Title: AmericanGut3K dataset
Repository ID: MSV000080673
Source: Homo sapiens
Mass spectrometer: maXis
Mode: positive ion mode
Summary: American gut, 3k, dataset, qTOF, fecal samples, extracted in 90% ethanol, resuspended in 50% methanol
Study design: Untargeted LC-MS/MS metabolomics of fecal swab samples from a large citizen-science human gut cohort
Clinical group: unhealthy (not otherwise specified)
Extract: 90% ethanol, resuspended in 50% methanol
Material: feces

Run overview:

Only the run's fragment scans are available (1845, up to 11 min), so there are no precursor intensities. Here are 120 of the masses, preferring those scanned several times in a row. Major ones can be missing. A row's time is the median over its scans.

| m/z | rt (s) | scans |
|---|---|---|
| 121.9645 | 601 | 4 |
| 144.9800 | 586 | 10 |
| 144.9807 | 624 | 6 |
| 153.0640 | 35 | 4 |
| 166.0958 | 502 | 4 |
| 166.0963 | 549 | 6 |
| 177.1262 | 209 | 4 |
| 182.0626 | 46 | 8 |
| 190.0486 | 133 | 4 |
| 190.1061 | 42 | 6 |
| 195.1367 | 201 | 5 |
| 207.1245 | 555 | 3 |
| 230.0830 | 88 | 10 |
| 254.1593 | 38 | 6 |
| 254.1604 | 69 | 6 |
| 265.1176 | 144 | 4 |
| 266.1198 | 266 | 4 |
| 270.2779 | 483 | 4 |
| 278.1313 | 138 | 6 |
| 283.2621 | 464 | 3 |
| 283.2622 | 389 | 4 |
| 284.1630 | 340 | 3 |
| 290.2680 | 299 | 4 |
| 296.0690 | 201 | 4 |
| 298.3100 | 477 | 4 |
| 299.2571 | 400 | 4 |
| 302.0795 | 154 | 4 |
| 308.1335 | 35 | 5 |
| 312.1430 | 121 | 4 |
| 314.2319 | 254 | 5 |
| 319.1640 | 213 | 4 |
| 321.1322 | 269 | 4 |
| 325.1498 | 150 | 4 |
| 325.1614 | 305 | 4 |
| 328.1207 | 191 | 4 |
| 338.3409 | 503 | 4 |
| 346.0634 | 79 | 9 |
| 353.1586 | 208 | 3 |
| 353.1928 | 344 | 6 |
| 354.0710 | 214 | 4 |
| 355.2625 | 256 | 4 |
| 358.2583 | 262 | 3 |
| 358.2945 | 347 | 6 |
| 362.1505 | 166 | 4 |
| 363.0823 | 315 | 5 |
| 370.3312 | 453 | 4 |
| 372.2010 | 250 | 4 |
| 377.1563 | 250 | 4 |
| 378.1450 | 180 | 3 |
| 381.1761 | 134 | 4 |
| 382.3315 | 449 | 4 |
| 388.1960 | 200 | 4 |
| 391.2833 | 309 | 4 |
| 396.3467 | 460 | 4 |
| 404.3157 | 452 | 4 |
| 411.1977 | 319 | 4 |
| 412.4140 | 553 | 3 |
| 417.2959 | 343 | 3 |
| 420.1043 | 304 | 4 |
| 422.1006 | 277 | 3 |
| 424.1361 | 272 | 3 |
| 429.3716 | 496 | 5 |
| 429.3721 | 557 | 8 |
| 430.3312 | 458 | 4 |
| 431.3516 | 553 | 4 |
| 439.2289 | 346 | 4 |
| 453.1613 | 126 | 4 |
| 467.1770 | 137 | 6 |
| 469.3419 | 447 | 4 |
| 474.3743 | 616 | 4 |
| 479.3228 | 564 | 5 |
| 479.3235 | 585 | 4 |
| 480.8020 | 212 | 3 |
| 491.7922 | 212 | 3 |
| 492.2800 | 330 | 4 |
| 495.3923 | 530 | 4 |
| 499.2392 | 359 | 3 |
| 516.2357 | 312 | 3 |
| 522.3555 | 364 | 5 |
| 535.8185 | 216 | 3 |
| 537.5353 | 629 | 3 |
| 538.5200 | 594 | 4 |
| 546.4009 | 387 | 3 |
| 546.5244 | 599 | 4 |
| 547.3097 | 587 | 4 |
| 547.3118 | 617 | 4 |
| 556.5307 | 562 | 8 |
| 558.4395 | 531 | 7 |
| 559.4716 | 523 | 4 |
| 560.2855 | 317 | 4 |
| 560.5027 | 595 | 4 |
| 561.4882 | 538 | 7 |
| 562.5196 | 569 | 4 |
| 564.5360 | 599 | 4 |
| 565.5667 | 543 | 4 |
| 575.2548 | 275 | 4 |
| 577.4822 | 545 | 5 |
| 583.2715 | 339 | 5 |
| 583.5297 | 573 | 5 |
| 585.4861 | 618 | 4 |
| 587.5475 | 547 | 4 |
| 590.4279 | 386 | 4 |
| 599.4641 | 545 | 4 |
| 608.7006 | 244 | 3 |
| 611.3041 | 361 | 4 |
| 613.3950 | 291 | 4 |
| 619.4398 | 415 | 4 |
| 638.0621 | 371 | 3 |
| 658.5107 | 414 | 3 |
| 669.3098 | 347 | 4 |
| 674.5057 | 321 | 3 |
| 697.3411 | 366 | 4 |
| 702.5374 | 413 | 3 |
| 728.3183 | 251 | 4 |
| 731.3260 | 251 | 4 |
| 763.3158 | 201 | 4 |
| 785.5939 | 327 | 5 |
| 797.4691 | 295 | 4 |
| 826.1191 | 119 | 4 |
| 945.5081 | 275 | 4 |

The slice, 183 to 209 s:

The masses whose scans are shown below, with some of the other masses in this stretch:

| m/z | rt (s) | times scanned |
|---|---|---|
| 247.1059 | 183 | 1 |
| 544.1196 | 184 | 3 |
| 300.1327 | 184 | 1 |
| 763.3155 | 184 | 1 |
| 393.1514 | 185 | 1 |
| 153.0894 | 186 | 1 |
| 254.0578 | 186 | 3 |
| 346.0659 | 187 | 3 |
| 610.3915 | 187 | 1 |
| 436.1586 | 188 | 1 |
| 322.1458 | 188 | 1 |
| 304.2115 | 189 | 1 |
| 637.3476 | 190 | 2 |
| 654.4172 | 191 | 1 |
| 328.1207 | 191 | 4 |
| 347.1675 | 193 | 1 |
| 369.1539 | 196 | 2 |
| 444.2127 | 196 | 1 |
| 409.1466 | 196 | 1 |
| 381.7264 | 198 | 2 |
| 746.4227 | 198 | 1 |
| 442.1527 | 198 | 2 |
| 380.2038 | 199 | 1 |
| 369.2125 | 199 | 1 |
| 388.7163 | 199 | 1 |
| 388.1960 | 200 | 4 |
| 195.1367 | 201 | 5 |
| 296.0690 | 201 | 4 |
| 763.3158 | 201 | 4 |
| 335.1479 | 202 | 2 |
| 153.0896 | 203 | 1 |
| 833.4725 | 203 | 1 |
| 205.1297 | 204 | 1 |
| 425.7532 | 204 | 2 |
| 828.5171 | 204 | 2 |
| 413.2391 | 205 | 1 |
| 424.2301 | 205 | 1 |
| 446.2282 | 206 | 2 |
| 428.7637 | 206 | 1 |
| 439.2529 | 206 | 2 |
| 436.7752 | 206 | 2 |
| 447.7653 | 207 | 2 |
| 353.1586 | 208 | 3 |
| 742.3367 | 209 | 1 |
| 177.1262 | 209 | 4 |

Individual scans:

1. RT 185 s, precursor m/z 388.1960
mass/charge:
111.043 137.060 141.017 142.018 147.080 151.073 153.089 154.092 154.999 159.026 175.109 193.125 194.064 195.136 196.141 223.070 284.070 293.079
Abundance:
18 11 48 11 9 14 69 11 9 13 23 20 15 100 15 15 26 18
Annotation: Tentative composition C18H30NO8+. Estimated probability 0.57.
Assigned peaks:
m/z 111.043 C6H7O2+
m/z 137.060 C8H9O2+
m/z 141.017 C6H5O4+
m/z 147.080 C10H11O+
m/z 151.073 C9H11O2+
m/z 153.089 C9H13O2+
m/z 159.026 C6H7O5+
m/z 175.109 C12H15O+
m/z 194.064 C6H12NO6+ loss of C12H18O2
m/z 195.136 C12H19O2+ loss of C6H11NO6
Chance of each structure for C18H26O8 [M+NH4]+:
CC(C)c1cc(OC2OC(C(=O)O)C(O)C(O)C2O)cc(C(C)C)c1O (6%)
CC(C)c1cc(O)cc(C(C)C)c1OC1OC(C(=O)O)C(O)C(O)C1O (in silico) (6%)
none of these (88%)

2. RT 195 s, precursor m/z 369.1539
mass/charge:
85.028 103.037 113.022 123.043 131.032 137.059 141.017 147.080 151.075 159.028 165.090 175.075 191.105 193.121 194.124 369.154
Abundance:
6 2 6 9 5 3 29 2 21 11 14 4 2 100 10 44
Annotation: Tentative composition C18H25O8+. Estimated probability 0.85.
Assigned peaks:
m/z 85.028 C4H5O2+
m/z 113.022 C5H5O3+
m/z 123.043 C7H7O2+
m/z 131.032 C5H7O4+
m/z 141.017 C6H5O4+
m/z 151.075 C9H11O2+
m/z 159.028 C6H7O5+
m/z 165.090 C10H13O2+
m/z 175.075 C11H11O2+ loss of C7H14O6
m/z 193.121 C12H17O2+ loss of C6H8O6
m/z 369.154 C18H25O8+ precursor

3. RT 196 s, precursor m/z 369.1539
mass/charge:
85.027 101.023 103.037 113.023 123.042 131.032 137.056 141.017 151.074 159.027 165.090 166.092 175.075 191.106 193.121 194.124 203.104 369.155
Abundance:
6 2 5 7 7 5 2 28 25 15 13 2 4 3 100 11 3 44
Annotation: Tentative composition C18H25O8+. Estimated probability 0.85. Likely class: Organooxygen compounds.
Assigned peaks:
m/z 85.027 C4H5O2+
m/z 103.037 C4H7O3+
m/z 113.023 C5H5O3+
m/z 123.042 C7H7O2+
m/z 131.032 C5H7O4+
m/z 141.017 C6H5O4+
m/z 151.074 C9H11O2+
m/z 159.027 C6H7O5+
m/z 165.090 C10H13O2+
m/z 175.075 C11H11O2+ loss of C7H14O6
m/z 193.121 C12H17O2+ loss of C6H8O6
m/z 369.155 C18H25O8+ precursor

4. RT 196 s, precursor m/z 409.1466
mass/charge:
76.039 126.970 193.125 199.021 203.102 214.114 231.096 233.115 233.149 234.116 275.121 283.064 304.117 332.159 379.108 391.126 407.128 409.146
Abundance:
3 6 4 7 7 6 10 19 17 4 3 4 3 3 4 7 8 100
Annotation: Neutral losses: C6H8O6 to 233.115. By mass alone: 76.039 C2H6NO2+.

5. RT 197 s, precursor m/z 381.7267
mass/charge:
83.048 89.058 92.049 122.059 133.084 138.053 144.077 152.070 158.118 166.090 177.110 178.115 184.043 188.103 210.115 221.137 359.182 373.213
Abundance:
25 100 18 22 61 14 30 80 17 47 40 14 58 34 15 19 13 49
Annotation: By mass alone: 92.049 C6H6N+, 89.058 C4H9O2+. Possible markers: 89.058 (polyethylene glycol unit).

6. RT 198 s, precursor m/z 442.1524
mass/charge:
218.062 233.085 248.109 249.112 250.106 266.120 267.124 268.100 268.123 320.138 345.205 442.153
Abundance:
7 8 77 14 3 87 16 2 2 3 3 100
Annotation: Neutral losses: C6H8O6 to 266.120. Ranked ion formulas (unconfirmed): C20H28NO8S+ 0.18.

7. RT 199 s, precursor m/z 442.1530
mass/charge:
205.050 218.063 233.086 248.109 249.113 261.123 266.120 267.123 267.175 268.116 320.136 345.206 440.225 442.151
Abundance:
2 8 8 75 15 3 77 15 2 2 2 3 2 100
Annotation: Neutral losses: C6H8O6 to 266.120.

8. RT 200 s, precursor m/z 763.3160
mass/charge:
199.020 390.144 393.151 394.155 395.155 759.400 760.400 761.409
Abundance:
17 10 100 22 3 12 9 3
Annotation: Ion C36H52NaO16+, likely [2M+Na]+ of C18H26O8; structure open. Another ion of the same compound would help confirm this. Estimated probability 0.83.

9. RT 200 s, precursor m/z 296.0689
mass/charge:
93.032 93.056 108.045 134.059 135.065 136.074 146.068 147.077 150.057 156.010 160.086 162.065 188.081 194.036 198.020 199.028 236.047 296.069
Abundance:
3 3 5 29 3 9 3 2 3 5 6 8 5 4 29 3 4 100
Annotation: Level 2: Acetyl-sulfamethoxazole | C12H13N3O4S | [M+H]+ | CC(=O)Nc1ccc(S(=O)(=O)Nc2cc(C)on2)cc1.
Assigned peaks:
m/z 93.032 C6H5O+
m/z 108.045 C6H6NO+ loss of C6H8N2O3S
m/z 134.059 C8H8NO+ (*c1ccc(NC(C)=O)cc1)
m/z 136.074 C8H10NO+ (*c1ccc(NC(C)=O)cc1)
m/z 146.068 C8H8N3+ loss of C4H6O4S
m/z 156.010 C6H6NO2S+ loss of C6H8N2O2
m/z 160.086 C9H10N3+ loss of C3H4O4S
m/z 162.065 C8H8N3O+ loss of C4H6O3S
m/z 188.081 C10H10N3O+ loss of C2H4O3S
m/z 194.036 C8H8N3OS+ loss of C4H6O3
m/z 198.020 C8H8NO3S+ (*S(=O)(=O)c1ccc(NC(C)=O)cc1)
m/z 236.047 C10H10N3O2S+ loss of C2H4O2
m/z 296.069 C12H14N3O4S+ precursor

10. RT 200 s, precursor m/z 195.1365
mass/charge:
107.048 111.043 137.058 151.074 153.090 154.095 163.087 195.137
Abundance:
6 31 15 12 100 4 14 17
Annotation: Ion C12H19O2+, likely [M+H]+ of C12H18O2; structure open. Estimated probability 0.98.
Assigned peaks:
m/z 107.048 C7H7O+ loss of C5H12O
m/z 111.043 C6H7O2+ loss of C6H12
m/z 137.058 C8H9O2+ loss of C4H10
m/z 151.074 C9H11O2+ loss of C3H8
m/z 153.090 C9H13O2+ loss of C3H6
m/z 195.137 C12H19O2+ precursor

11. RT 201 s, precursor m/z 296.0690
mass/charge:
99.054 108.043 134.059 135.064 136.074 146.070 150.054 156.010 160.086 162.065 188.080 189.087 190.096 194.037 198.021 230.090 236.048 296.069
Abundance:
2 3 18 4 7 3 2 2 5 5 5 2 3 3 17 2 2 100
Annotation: Neutral formula C12H13N3O4S ([M+H]+); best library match Acetyl-sulfamethoxazole, SMILES CC(=O)Nc1ccc(S(=O)(=O)Nc2cc(C)on2)cc1.
Assigned peaks:
m/z 99.054 C4H7N2O+ (*Nc1cc(C)on1)
m/z 108.043 C6H6NO+ loss of C6H8N2O3S
m/z 134.059 C8H8NO+ (*c1ccc(NC(C)=O)cc1)
m/z 136.074 C8H10NO+ (*c1ccc(NC(C)=O)cc1)
m/z 146.070 C8H8N3+ loss of C4H6O4S
m/z 150.054 C8H8NO2+ loss of C4H6N2O2S
m/z 156.010 C6H6NO2S+ loss of C6H8N2O2
m/z 160.086 C9H10N3+ loss of C3H4O4S
m/z 162.065 C8H8N3O+ loss of C4H6O3S
m/z 188.080 C10H10N3O+ loss of C2H4O3S
m/z 190.096 C10H12N3O+ loss of C2H2O3S
m/z 194.037 C8H8N3OS+ loss of C4H6O3
m/z 198.021 C8H8NO3S+ (*S(=O)(=O)c1ccc(NC(C)=O)cc1)
m/z 230.090 C12H12N3O2+ loss of H2O2S
m/z 296.069 C12H14N3O4S+ precursor

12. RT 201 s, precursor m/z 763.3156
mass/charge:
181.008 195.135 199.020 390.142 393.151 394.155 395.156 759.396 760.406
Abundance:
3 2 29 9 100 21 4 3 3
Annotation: Ion C36H52NaO16+, likely [2M+Na]+ of C18H26O8; structure open. Another ion of the same compound would help confirm this. Estimated probability 0.86.

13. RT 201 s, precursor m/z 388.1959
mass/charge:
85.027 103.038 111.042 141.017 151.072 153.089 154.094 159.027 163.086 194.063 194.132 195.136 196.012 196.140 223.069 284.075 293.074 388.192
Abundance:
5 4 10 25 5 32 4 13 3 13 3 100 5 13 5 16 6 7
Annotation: Comes out with scan 8, and together they fit one molecule, C18H26O8, as [2M+Na]+ there and [M+NH4]+ here. So this ion is probably C18H30NO8+.
Assigned peaks:
m/z 85.027 C4H5O2+
m/z 103.038 C4H7O3+
m/z 111.042 C6H7O2+
m/z 141.017 C6H5O4+
m/z 153.089 C9H13O2+
m/z 159.027 C6H7O5+
m/z 194.063 C6H12NO6+ loss of C12H18O2
m/z 195.136 C12H19O2+ loss of C6H11NO6
m/z 388.192 C18H30NO8+ precursor
Chance of each structure for C18H26O8 [M+NH4]+:
CC(C)c1cc(O)cc(C(C)C)c1OC1OC(C(=O)O)C(O)C(O)C1O (in silico) (9%)
CC(C)c1cc(OC2OC(C(=O)O)C(O)C(O)C2O)cc(C(C)C)c1O (8%)
none of these (83%)

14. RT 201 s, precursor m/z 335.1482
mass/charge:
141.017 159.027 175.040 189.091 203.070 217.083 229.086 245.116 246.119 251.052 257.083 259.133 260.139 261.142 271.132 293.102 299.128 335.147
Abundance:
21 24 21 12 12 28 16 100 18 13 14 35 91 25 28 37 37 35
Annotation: Comes out with scan 8, and the two masses fit one molecule, C18H26O8, as [2M+Na]+ there and [M+H-2H2O]+ here. So this ion is probably C18H23O6+.
Assigned peaks:
m/z 141.017 C6H5O4+ loss of C12H18O2
m/z 159.027 C6H7O5+ loss of C12H16O
m/z 189.091 C12H13O2+ loss of C6H10O4
m/z 203.070 C12H11O3+ loss of C6H12O3
m/z 217.083 C13H13O3+ loss of C5H10O3
m/z 229.086 C14H13O3+ loss of C4H10O3
m/z 245.116 C15H17O3+ loss of C3H6O3
m/z 251.052 C12H11O6+ loss of C6H12
m/z 259.133 C16H19O3+ loss of C2H4O3
m/z 271.132 C17H19O3+ loss of CH2O2 + H2O
m/z 293.102 C15H17O6+ loss of C3H6
m/z 299.128 C18H19O4+ loss of 2 H2O
m/z 335.147 C18H23O6+ precursor

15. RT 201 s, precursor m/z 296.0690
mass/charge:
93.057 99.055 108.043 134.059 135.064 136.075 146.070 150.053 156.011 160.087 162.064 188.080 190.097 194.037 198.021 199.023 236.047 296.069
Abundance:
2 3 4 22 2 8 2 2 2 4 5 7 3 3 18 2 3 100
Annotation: Level 2: Acetyl-sulfamethoxazole | C12H13N3O4S | [M+H]+ | CC(=O)Nc1ccc(S(=O)(=O)Nc2cc(C)on2)cc1.
Assigned peaks:
m/z 99.055 C4H7N2O+ (*Nc1cc(C)on1)
m/z 108.043 C6H6NO+ loss of C6H8N2O3S
m/z 134.059 C8H8NO+ (*c1ccc(NC(C)=O)cc1)
m/z 136.075 C8H10NO+ (*c1ccc(NC(C)=O)cc1)
m/z 146.070 C8H8N3+ loss of C4H6O4S
m/z 150.053 C8H8NO2+ loss of C4H6N2O2S
m/z 156.011 C6H6NO2S+ loss of C6H8N2O2
m/z 160.087 C9H10N3+ loss of C3H4O4S
m/z 162.064 C8H8N3O+ loss of C4H6O3S
m/z 188.080 C10H10N3O+ loss of C2H4O3S
m/z 190.097 C10H12N3O+ loss of C2H2O3S
m/z 194.037 C8H8N3OS+ loss of C4H6O3
m/z 198.021 C8H8NO3S+ (*S(=O)(=O)c1ccc(NC(C)=O)cc1)
m/z 236.047 C10H10N3O2S+ loss of C2H4O2
m/z 296.069 C12H14N3O4S+ precursor

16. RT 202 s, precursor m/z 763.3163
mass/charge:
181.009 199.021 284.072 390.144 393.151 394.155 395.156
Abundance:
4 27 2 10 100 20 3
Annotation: Ion C36H52NaO16+, likely [2M+Na]+ of C18H26O8; structure open. Another ion of the same compound would help confirm this. Estimated probability 0.77.

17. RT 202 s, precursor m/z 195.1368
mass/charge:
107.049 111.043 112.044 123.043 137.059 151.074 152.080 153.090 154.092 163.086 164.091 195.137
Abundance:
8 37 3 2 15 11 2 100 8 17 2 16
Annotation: Ion C12H19O2+, likely [M+H]+ of C12H18O2; structure open. Estimated probability 0.98.
Assigned peaks:
m/z 107.049 C7H7O+ loss of C5H12O
m/z 111.043 C6H7O2+ loss of C6H12
m/z 137.059 C8H9O2+ loss of C4H10
m/z 151.074 C9H11O2+ loss of C3H8
m/z 153.090 C9H13O2+ loss of C3H6
m/z 195.137 C12H19O2+ precursor

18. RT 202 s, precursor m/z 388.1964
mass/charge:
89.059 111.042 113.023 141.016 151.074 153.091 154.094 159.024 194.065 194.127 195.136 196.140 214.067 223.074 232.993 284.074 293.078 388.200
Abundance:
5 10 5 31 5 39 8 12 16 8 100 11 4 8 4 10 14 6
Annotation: Appears at about the same time as scan 8, and the two masses fit one molecule, C18H26O8, as [2M+Na]+ there and [M+NH4]+ here. The ion is then C18H30NO8+.
Assigned peaks:
m/z 89.059 C4H9O2+
m/z 111.042 C6H7O2+
m/z 113.023 C5H5O3+
m/z 141.016 C6H5O4+
m/z 151.074 C9H11O2+
m/z 153.091 C9H13O2+
m/z 194.065 C6H12NO6+ loss of C12H18O2
m/z 195.136 C12H19O2+ loss of C6H11NO6
Chance of each structure for C18H26O8 [M+NH4]+:
CC(C)c1cc(O)cc(C(C)C)c1OC1OC(C(=O)O)C(O)C(O)C1O (in silico) (9%)
CC(C)c1cc(OC2OC(C(=O)O)C(O)C(O)C2O)cc(C(C)C)c1O (8%)
none of these (83%)

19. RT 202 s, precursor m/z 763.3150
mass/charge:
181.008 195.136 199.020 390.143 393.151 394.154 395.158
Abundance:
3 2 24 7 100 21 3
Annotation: Ion C36H52NaO16+, likely [2M+Na]+ of C18H26O8; structure open. Another ion of the same compound would help confirm this. Estimated probability 0.87.
Assigned peaks:
m/z 199.020 C6H8NaO6+

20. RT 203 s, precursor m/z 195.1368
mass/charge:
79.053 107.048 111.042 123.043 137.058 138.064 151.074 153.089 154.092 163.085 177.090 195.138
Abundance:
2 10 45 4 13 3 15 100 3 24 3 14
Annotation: Ion C12H19O2+, likely [M+H]+ of C12H18O2; structure open. Estimated probability 0.98.
Assigned peaks:
m/z 107.048 C7H7O+ loss of C5H12O
m/z 111.042 C6H7O2+ loss of C6H12
m/z 137.058 C8H9O2+ loss of C4H10
m/z 151.074 C9H11O2+ loss of C3H8
m/z 153.089 C9H13O2+ loss of C3H6
m/z 195.138 C12H19O2+ precursor

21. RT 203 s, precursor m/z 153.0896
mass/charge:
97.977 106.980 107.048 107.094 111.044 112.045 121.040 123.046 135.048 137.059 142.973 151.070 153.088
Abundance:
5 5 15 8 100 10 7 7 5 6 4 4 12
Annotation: Composition C9H13O2+; not identified further. May be an in-source fragment. Estimated probability 0.94.
Assigned peaks:
m/z 107.048 C7H7O+ loss of C2H6O
m/z 111.044 C6H7O2+ loss of C3H6
m/z 137.059 C8H9O2+ loss of CH4
m/z 153.088 C9H13O2+ precursor

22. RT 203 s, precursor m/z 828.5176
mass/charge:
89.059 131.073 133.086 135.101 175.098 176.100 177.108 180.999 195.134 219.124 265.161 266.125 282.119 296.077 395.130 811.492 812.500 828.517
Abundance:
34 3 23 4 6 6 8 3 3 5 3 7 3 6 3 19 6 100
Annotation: Tentative composition C36H78NO19+. Estimated probability 0.56.
Assigned peaks:
m/z 89.059 C4H9O2+
m/z 133.086 C6H13O3+
m/z 135.101 C6H15O3+
m/z 195.134 C12H19O2+
m/z 265.161 C12H25O6+
m/z 395.130 C19H23O9+
m/z 828.517 C36H78NO19+ precursor
Chance of each structure for C36H74O19 [M+NH4]+:
OCCOCCOCCOCCOCCOCCOCCOCCOCCOCCOCCOCCOCCOCCOCCOCCOCCOCCO (43%)
none of these (57%)

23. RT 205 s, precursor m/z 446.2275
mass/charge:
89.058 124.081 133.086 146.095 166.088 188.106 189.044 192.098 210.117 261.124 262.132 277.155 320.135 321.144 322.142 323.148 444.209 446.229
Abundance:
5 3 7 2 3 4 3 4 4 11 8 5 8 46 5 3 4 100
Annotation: By mass alone: 146.095 C10H12N+, 89.058 C4H9O2+.

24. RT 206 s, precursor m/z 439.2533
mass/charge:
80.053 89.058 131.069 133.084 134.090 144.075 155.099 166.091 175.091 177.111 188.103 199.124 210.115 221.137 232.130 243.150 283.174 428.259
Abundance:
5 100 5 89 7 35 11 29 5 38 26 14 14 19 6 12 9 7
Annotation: Tentative composition C20H39O10+. This scan alone may not settle the call. Estimated probability 0.78.
Assigned peaks:
m/z 89.058 C4H9O2+
m/z 131.069 C6H11O3+
m/z 133.084 C6H13O3+
m/z 177.111 C8H17O4+
m/z 221.137 C10H21O5+
m/z 283.174 C12H27O7+ loss of C8H12O3

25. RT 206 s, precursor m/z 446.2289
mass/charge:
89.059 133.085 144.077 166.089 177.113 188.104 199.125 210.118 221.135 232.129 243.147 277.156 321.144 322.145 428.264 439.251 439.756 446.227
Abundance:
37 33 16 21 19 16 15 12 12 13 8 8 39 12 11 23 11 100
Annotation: Neutral losses: C8H13NO5 to 243.147. By mass alone: 89.059 C4H9O2+. Possible markers: 89.059 (polyethylene glycol unit).

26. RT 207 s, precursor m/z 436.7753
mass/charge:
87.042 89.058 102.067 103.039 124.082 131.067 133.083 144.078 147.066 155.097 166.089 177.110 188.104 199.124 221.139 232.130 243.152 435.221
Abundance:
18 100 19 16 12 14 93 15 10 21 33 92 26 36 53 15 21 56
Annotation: By mass alone: 89.058 C4H9O2+, 87.042 C4H7O2+. Possible markers: 89.058 (polyethylene glycol unit).

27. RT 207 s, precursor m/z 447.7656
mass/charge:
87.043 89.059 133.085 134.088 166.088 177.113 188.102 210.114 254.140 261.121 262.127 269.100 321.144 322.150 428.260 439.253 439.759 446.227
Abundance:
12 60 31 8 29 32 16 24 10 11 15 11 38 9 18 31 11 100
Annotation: By mass alone: 89.059 C4H9O2+, 87.043 C4H7O2+. Possible markers: 89.059 (polyethylene glycol unit).

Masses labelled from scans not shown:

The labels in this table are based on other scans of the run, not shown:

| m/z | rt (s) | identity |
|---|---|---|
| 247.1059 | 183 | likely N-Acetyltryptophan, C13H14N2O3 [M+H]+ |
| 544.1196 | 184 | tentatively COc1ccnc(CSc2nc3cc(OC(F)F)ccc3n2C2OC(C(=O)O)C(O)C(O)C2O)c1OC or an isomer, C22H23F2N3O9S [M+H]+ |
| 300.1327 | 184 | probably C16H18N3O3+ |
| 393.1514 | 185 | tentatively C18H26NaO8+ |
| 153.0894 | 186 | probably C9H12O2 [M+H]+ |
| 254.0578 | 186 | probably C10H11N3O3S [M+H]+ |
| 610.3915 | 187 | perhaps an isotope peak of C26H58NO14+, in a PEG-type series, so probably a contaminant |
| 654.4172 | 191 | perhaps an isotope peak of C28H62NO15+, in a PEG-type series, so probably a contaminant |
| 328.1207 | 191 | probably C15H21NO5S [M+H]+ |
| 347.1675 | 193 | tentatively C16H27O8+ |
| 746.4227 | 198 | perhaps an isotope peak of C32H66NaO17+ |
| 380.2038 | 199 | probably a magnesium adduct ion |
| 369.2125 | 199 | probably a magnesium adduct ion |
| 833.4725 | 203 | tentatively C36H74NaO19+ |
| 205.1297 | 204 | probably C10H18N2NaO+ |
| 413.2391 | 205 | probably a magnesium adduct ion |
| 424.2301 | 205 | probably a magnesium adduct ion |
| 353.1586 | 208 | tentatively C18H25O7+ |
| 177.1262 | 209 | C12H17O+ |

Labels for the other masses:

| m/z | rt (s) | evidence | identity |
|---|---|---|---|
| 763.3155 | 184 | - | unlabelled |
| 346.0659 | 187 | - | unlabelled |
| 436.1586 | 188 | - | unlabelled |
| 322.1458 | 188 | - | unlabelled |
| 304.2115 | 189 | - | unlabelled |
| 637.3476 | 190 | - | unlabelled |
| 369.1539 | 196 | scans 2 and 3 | tentatively C18H25O8+ |
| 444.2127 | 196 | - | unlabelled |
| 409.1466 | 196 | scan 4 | unlabelled |
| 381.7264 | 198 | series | likely an ethoxylated polymer, in a series 44.026 Da apart in neutral mass |
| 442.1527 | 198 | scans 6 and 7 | unlabelled |
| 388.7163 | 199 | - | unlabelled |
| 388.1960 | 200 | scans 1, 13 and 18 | probably C18H26O8 [M+NH4]+ |
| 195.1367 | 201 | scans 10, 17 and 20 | probably C12H18O2 [M+H]+ |
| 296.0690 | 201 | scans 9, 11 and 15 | putatively Acetyl-sulfamethoxazole, C12H13N3O4S [M+H]+ |
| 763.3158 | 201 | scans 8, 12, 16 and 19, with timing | probably [2M+Na]+ of the molecule that gives 388.1960 (C18H26O8) |
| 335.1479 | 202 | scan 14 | tentatively C18H23O6+ |
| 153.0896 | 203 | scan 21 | probably C9H13O2+ |
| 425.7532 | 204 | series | likely an ethoxylated polymer, in a series 44.026 Da apart in neutral mass |
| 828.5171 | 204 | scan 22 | tentatively C36H78NO19+ |
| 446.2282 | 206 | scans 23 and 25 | unlabelled |
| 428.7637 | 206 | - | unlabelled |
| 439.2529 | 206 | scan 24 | tentatively C20H39O10+ |
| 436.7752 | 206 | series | likely an ethoxylated polymer, in a series 44.026 Da apart in neutral mass |
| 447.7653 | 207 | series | likely an ethoxylated polymer, in a series 44.026 Da apart in neutral mass |
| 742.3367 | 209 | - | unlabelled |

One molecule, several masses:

- At 200 s, 2 masses probably come from one molecule, C18H26O8: 388.1960 [M+NH4]+ and 763.3158 [2M+Na]+.